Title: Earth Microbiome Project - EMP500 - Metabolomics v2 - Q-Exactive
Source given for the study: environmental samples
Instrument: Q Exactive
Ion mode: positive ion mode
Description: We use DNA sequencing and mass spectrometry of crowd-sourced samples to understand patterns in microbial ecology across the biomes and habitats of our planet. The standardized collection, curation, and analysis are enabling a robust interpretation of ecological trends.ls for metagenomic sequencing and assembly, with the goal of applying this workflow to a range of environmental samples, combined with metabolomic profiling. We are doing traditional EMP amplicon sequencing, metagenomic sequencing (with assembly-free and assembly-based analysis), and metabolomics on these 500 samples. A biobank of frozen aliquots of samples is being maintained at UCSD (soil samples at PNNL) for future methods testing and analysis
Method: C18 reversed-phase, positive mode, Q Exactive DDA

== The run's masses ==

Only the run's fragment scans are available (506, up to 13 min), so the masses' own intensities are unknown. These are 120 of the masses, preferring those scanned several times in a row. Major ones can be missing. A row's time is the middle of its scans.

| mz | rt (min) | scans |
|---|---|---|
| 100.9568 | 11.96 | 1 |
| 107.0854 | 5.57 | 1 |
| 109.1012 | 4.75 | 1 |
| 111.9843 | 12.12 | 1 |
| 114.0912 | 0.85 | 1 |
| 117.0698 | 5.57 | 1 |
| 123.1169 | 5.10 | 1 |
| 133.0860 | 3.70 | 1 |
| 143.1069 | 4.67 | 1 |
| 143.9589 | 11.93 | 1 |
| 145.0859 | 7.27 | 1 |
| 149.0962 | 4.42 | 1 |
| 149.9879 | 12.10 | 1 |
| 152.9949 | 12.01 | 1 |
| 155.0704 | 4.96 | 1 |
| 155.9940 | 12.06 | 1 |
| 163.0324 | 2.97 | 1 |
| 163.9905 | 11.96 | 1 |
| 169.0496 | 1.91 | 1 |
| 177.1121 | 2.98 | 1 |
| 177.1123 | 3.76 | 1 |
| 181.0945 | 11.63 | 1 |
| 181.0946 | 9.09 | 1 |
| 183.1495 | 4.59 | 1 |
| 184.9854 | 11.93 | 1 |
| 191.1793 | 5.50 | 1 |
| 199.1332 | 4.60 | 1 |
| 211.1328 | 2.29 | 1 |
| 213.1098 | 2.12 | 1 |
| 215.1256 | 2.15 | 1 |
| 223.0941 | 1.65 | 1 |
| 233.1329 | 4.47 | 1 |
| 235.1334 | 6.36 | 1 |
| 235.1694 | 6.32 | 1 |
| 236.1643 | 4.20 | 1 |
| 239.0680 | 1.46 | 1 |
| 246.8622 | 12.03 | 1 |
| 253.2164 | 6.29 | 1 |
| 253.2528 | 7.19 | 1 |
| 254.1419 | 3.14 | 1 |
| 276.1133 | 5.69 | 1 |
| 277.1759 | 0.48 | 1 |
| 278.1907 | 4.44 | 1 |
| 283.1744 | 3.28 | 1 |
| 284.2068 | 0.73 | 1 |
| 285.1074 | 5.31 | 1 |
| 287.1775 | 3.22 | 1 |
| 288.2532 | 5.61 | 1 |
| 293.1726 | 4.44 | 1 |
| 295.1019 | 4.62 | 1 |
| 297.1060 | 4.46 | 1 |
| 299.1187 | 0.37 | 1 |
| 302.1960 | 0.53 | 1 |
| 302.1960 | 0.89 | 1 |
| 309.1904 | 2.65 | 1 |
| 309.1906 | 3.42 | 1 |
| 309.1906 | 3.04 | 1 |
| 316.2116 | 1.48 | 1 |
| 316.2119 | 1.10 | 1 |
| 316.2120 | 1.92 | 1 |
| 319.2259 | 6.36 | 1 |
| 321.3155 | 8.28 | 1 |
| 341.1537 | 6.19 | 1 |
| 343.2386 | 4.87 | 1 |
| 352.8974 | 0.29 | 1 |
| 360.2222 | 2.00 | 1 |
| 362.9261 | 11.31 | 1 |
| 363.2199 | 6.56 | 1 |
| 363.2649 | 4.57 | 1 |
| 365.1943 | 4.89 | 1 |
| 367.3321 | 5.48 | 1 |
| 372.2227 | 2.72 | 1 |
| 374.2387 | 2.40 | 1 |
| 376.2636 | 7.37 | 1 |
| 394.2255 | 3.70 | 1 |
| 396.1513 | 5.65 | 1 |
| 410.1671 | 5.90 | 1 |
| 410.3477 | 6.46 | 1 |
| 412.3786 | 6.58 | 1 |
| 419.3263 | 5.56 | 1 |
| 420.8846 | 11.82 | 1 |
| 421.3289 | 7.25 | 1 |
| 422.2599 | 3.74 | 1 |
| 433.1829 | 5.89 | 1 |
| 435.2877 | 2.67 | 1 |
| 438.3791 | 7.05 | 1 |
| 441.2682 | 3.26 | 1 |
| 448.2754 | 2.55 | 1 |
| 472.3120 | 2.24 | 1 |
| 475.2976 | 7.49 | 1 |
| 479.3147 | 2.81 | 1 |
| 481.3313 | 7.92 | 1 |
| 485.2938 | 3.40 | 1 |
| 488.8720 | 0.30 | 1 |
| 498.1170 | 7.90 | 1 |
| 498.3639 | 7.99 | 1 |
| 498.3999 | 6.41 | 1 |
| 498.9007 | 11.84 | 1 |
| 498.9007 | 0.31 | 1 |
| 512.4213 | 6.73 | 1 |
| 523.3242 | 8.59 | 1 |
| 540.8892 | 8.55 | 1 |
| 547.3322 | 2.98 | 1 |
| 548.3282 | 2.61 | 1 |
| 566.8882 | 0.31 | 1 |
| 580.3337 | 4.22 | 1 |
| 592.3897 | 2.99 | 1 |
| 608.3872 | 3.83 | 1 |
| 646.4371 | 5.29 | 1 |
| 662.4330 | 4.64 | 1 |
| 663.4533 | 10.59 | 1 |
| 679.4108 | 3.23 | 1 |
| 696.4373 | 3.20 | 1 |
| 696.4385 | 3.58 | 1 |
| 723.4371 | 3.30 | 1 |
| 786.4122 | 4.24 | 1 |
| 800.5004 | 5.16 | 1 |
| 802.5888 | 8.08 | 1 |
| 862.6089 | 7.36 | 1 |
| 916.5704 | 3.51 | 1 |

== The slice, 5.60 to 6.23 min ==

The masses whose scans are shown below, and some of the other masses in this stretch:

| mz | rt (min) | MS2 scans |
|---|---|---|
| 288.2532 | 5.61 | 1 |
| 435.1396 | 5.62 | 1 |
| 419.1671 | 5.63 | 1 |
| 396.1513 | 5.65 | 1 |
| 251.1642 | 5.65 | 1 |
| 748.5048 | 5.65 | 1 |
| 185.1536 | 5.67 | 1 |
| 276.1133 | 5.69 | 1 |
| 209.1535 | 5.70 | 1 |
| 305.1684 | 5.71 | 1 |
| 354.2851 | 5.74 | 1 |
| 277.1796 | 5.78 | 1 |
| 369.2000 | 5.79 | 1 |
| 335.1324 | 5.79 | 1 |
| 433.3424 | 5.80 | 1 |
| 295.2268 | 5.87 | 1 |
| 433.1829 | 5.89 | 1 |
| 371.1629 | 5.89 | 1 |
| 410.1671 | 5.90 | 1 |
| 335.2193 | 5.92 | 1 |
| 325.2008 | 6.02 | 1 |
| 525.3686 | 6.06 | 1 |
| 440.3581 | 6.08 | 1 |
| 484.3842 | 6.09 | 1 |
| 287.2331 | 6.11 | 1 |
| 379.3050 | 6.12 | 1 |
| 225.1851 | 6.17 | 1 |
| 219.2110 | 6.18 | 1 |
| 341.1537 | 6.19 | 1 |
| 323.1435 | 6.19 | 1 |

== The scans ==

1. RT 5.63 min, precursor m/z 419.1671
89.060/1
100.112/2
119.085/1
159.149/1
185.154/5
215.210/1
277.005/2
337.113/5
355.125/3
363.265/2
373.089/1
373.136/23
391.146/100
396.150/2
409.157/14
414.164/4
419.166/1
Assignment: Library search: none. Ranked ion formulas (unconfirmed): C17H27N2O10+, score 0.09.

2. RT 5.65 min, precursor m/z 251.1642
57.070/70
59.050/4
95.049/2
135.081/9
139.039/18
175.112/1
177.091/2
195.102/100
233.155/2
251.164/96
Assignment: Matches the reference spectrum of 3,5-Di-Tert-Butyl-4-Hydroxybenzoic Acid. Formula C15H22O3, ion [M+H]+, structure CC(C)(C)c1cc(C(=O)O)cc(C(C)(C)C)c1O.
Peak assignments:
- 57.070 C4H9+
- 95.049 C6H7O+
- 139.039 C7H7O3+
- 177.091 C11H13O2+
- 195.102 C11H15O3+
- 233.155 C15H21O2+
- 251.164 precursor

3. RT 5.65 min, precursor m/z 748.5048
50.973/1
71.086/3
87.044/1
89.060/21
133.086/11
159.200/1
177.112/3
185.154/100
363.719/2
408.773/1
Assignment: [M+NH4]+ of C35H70O15; best candidate, uncertain: CCCCCCCCC(=O)OCCOCCOCCOCCOCCOCCOCCOCCOCCOCCOCCOCCOCCO. (p = 0.64).
Possible structures for C35H70O15 [M+NH4]+ (probability):
- CCCCCCCCC(=O)OCCOCCOCCOCCOCCOCCOCCOCCOCCOCCOCCOCCOCCO 64%
- other 36%
Peak assignments:
- 89.060 C4H9O2+
- 133.086 C6H13O3+
- 185.154 C11H21O2+

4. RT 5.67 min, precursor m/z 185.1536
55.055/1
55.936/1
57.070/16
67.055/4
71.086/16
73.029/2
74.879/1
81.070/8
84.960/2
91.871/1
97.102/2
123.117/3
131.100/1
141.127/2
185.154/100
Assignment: The ion is C11H21O2+. (p = 1.00).
Peak assignments:
- 55.055 C4H7+
- 57.070 C4H9+
- 67.055 C5H7+
- 71.086 C5H11+
- 73.029 C3H5O2+
- 81.070 C6H9+
- 97.102 C7H13+
- 123.117 C9H15+
- 141.127 C9H17O+
- 185.154 precursor

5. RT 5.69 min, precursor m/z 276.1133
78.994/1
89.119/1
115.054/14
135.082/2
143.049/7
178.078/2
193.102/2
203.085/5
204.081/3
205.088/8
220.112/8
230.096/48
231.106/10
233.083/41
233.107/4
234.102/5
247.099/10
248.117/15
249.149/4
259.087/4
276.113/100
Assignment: Ion C17H14N3O+, likely [M+H]+ of C17H13N3O; structure open.

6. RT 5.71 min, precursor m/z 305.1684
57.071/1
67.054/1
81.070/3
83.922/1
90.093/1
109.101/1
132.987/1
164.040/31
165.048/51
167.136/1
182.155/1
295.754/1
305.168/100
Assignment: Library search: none. Ranked ion formulas (unconfirmed): C17H25N2OS+, score 0.73. Top candidate: [M+H]+ of C17H24N2OS. If C17H25N2OS+: fragments: 165.048 C8H9N2S+, 81.070 C6H9+.

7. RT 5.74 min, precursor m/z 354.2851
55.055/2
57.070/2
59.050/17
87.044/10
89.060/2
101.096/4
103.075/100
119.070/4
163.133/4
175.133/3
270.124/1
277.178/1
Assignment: Ion C17H40NO6+, likely [M+NH4]+ of C17H36O6; structure open. (p = 0.95). Class: Organooxygen compounds.
Possible structures for C17H36O6 [M+NH4]+ (probability):
- CCCCOCCOCCOCOCCOCCOCCCC 42%
- other 58%
Peak assignments:
- 59.050 C3H7O+
- 87.044 C4H7O2+
- 101.096 C6H13O+
- 103.075 C5H11O2+

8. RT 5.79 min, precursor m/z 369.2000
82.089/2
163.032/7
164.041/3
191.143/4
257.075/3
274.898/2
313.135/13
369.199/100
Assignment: Ion C22H29N2OS+, likely [M+H]+ of C22H28N2OS; structure open. (p = 0.75).
Possible structures for C22H28N2OS [M+H]+ (probability):
- Cc1sc(N=Cc2cc(C(C)(C)C)c(O)c(C(C)(C)C)c2)c(C#N)c1C 13%
- CCCCSc1nc2c(c(=O)[nH]1)C1(CCCCC1)Cc1ccc(C)cc1-2 4%
- CCCCSc1nc2c(c(=O)n1CC)C1(CCCC1)Cc1ccccc1-2 4%
- CSc1nc2c(c(=O)n1CC(C)C)C1(CCCCC1)Cc1ccccc1-2 4%
- other 75%
Peak assignments:
- 163.032 C8H7N2S+
- 164.041 C8H8N2S+•
- 191.143 C13H19O+
- 257.075 C14H13N2OS+
- 313.135 C18H21N2OS+
- 369.199 precursor

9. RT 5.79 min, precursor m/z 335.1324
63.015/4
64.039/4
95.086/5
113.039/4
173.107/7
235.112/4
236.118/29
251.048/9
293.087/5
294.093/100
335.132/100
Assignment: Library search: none. Ranked ion formulas (unconfirmed): C19H19N4S+, score 0.53. Top candidate: [M+H]+ of C19H18N4S. If C19H19N4S+: assigned product ions: 236.118 C15H14N3+, 173.107 C11H13N2+, 113.039 C9H5+, 95.086 C7H11+.

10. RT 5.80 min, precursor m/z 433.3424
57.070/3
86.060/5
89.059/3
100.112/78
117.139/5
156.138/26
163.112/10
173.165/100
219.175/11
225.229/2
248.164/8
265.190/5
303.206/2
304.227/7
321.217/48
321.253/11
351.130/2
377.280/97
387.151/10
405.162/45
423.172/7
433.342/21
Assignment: [M+H]+ of C26H44N2O3, probably CCC(=O)NCCCCCCNC(=O)CCc1cc(C(C)(C)C)c(O)c(C(C)(C)C)c1. (p = 0.80).
Possible structures for C26H44N2O3 [M+H]+ (probability):
- CCC(=O)NCCCCCCNC(=O)CCc1cc(C(C)(C)C)c(O)c(C(C)(C)C)c1 80%
- other 20%
Peak assignments:
- 86.060 C4H8NO+
- 100.112 C6H14N+
- 117.139 C6H17N2+
- 156.138 C9H18NO+
- 163.112 C11H15O+
- 173.165 C9H21N2O+
- 219.175 C15H23O+
- 248.164 C15H22NO2+
- 265.190 C15H25N2O2+
- 304.227 C19H30NO2+
- 321.217 C18H29N2O3+
- 321.253 C19H33N2O2+
- 377.280 C22H37N2O3+
- 433.342 precursor

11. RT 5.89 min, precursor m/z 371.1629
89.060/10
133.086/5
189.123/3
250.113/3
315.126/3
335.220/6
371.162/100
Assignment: Ion formula probably C23H24NaO3+. This ion alone may not settle the call.

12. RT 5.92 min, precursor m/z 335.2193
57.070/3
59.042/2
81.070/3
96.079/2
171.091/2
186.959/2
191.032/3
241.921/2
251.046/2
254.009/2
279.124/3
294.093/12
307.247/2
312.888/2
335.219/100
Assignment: Ion formula probably C18H32NaO4+. This scan alone may not settle the call.

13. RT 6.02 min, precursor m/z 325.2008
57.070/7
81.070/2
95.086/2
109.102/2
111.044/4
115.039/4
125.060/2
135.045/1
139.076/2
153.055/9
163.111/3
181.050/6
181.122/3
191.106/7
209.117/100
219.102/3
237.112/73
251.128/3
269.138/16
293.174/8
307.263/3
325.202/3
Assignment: Ion C18H29O5+, likely [M+H]+ of C18H28O5; structure open. (p = 0.83).
Peak assignments:
- 57.070 C4H9+
- 111.044 C6H7O2+
- 115.039 C5H7O3+
- 153.055 C8H9O3+
- 181.050 C9H9O4+
- 191.106 C12H15O2+
- 209.117 C12H17O3+
- 237.112 C13H17O4+
- 269.138 C14H21O5+
- 293.174 C17H25O4+
- 325.202 precursor

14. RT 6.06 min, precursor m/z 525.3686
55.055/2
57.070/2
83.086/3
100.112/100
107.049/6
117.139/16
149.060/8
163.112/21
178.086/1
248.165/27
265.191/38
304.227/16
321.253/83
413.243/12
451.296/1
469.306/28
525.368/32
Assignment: Ion C32H49N2O4+, likely [M+H]+ of C32H48N2O4; structure open. (p = 1.00).
Possible structures for C32H48N2O4 [M+H]+ (probability):
- CC(C)(C)c1cc(CCC(=O)NCCCCCCNC(=O)CCc2ccc(O)c(C(C)(C)C)c2)ccc1O 48%
- CCCCCC(NC(=O)CCc1ccc(O)c(C(C)(C)C)c1)NC(=O)CCc1ccc(O)c(C(C)(C)C)c1 4%
- other 48%
Peak assignments:
- 100.112 C6H14N+
- 107.049 C7H7O+
- 117.139 C6H17N2+
- 149.060 C9H9O2+
- 163.112 C11H15O+
- 248.165 C15H22NO2+
- 265.191 C15H25N2O2+
- 304.227 C19H30NO2+
- 321.253 C19H33N2O2+
- 413.243 C24H33N2O4+
- 469.306 C28H41N2O4+
- 525.368 precursor

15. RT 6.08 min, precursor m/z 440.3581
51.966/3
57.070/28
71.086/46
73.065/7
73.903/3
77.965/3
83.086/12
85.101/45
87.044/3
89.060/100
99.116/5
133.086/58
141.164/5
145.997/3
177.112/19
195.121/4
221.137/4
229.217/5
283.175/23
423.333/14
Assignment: [M+NH4]+ of C22H46O7; a weak lead is CCCCCCCCCCOCCOCCOCCOCCOCCOCCO or something close to it. (p = 0.64).
Peak assignments:
- 57.070 C4H9+
- 71.086 C5H11+
- 73.065 C4H9O+
- 83.086 C6H11+
- 85.101 C6H13+
- 89.060 C4H9O2+
- 99.116 C7H15+
- 133.086 C6H13O3+
- 141.164 C10H21+
- 177.112 C8H17O4+
- 229.217 C14H29O2+
- 283.175 C12H27O7+
- 423.333 C22H47O7+

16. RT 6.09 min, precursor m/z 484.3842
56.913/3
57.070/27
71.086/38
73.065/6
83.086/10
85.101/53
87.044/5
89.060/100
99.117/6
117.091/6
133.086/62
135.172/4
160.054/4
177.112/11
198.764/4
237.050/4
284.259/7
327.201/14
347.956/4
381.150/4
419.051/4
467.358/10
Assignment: [M+NH4]+ of C24H50O8; a weak lead is CCCCCCCCCCOCCOCCOCCOCCOCCOCCOCCO or something close to it. (p = 0.66). Class: Organooxygen compounds.
Peak assignments:
- 57.070 C4H9+
- 71.086 C5H11+
- 73.065 C4H9O+
- 83.086 C6H11+
- 85.101 C6H13+
- 87.044 C4H7O2+
- 89.060 C4H9O2+
- 99.117 C7H15+
- 117.091 C6H13O2+
- 133.086 C6H13O3+
- 177.112 C8H17O4+
- 327.201 C14H31O8+
- 467.358 C24H51O8+

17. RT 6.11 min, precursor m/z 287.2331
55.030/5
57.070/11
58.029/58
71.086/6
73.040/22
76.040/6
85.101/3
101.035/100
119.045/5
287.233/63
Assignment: Ion C15H31N2O3+, likely [M+H]+ of C15H30N2O3; structure open. (p = 0.78).
Peak assignments:
- 55.030 C2H3N2+
- 57.070 C4H9+
- 58.029 C2H4NO+
- 71.086 C5H11+
- 73.040 C2H5N2O+
- 76.040 C2H6NO2+
- 101.035 C3H5N2O2+
- 119.045 C3H7N2O3+
- 287.233 precursor

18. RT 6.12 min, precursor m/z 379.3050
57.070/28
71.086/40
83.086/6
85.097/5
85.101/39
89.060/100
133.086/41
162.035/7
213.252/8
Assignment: [M+H]+ of C20H42O6; a weak lead is 2-[2-[2-[2-(2-decoxyethoxy)ethoxy]ethoxy]ethoxy]ethanol, CCCCCCCCCCOCCOCCOCCOCCOCCO or something close to it. (p = 0.59). Class: Organooxygen compounds.
Peak assignments:
- 57.070 C4H9+
- 71.086 C5H11+
- 83.086 C6H11+
- 85.101 C6H13+
- 89.060 C4H9O2+
- 133.086 C6H13O3+

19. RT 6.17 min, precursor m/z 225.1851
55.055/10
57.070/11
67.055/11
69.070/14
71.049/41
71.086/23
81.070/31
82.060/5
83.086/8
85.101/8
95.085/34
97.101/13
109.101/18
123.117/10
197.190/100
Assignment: The ion is C14H25O2+. (p = 1.00).
Peak assignments:
- 55.055 C4H7+
- 57.070 C4H9+
- 67.055 C5H7+
- 69.070 C5H9+
- 71.049 C4H7O+
- 71.086 C5H11+
- 81.070 C6H9+
- 83.086 C6H11+
- 85.101 C6H13+
- 95.085 C7H11+
- 97.101 C7H13+
- 109.101 C8H13+
- 123.117 C9H15+
- 197.190 C13H25O+

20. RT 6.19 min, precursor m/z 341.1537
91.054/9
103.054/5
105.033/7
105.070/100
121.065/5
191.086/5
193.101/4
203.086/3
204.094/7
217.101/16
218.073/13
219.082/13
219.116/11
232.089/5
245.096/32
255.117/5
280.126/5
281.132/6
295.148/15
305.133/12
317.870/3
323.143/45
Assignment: The ion is C24H21O2+. (p = 0.99).
Peak assignments:
- 91.054 C7H7+
- 103.054 C8H7+
- 105.033 C7H5O+
- 105.070 C8H9+
- 121.065 C8H9O+
- 191.086 C15H11+
- 217.101 C17H13+
- 218.073 C16H10O+•
- 219.082 C16H11O+
- 219.116 C17H15+
- 245.096 C18H13O+
- 255.117 C20H15+
- 281.132 C22H17+
- 295.148 C23H19+
- 305.133 C24H17+
- 323.143 C24H19O+

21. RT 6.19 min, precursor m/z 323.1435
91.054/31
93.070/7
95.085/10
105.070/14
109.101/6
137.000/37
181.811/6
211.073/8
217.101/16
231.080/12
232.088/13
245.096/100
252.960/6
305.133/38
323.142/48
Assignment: The ion is C24H19O+. (p = 0.98).
Peak assignments:
- 91.054 C7H7+
- 93.070 C7H9+
- 105.070 C8H9+
- 217.101 C17H13+
- 231.080 C17H11O+
- 232.088 C17H12O+•
- 245.096 C18H13O+
- 305.133 C24H17+
- 323.142 precursor

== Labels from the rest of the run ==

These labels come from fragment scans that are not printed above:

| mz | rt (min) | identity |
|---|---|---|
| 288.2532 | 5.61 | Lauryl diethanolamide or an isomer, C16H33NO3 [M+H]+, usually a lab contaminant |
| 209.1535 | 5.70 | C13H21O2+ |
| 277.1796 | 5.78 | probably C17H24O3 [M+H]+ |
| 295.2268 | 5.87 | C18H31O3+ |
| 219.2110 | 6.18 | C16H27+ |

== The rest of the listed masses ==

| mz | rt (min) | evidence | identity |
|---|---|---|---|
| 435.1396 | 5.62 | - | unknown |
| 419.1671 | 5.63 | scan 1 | unknown |
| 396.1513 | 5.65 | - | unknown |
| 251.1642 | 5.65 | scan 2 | putatively 3,5-Di-Tert-Butyl-4-Hydroxybenzoic Acid, C15H22O3 [M+H]+, usually a lab contaminant |
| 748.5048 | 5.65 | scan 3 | tentatively CCCCCCCCC(=O)OCCOCCOCCOCCOCCOCCOCCOCCOCCOCCOCCOCCOCCO, C35H70O15 [M+NH4]+, usually a lab contaminant |
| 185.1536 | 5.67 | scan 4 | C11H21O2+ |
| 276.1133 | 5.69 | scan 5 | probably C17H13N3O [M+H]+ |
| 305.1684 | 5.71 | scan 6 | unknown |
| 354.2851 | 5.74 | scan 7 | probably C17H36O6 [M+NH4]+ |
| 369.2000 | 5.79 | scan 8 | probably C22H28N2OS [M+H]+ |
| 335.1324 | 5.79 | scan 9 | unknown |
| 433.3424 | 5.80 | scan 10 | likely CCC(=O)NCCCCCCNC(=O)CCc1cc(C(C)(C)C)c(O)c(C(C)(C)C)c1, C26H44N2O3 [M+H]+ |
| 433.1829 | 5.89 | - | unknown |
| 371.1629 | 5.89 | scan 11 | tentatively C23H24NaO3+ |
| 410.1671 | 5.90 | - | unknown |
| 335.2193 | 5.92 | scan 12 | tentatively C18H32NaO4+ |
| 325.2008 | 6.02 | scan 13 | probably C18H28O5 [M+H]+ |
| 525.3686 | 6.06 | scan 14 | probably C32H48N2O4 [M+H]+ |
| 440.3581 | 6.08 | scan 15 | tentatively CCCCCCCCCCOCCOCCOCCOCCOCCOCCO or an isomer, C22H46O7 [M+NH4]+, usually a lab contaminant |
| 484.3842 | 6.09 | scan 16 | tentatively CCCCCCCCCCOCCOCCOCCOCCOCCOCCOCCO or an isomer, C24H50O8 [M+NH4]+, usually a lab contaminant |
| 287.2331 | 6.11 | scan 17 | probably C15H30N2O3 [M+H]+ |
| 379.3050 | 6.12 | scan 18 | tentatively 2-[2-[2-[2-(2-decoxyethoxy)ethoxy]ethoxy]ethoxy]ethanol or an isomer, C20H42O6 [M+H]+, usually a lab contaminant |
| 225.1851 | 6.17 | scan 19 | C14H25O2+ |
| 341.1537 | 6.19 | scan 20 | C24H21O2+ |
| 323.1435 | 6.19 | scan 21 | C24H19O+ |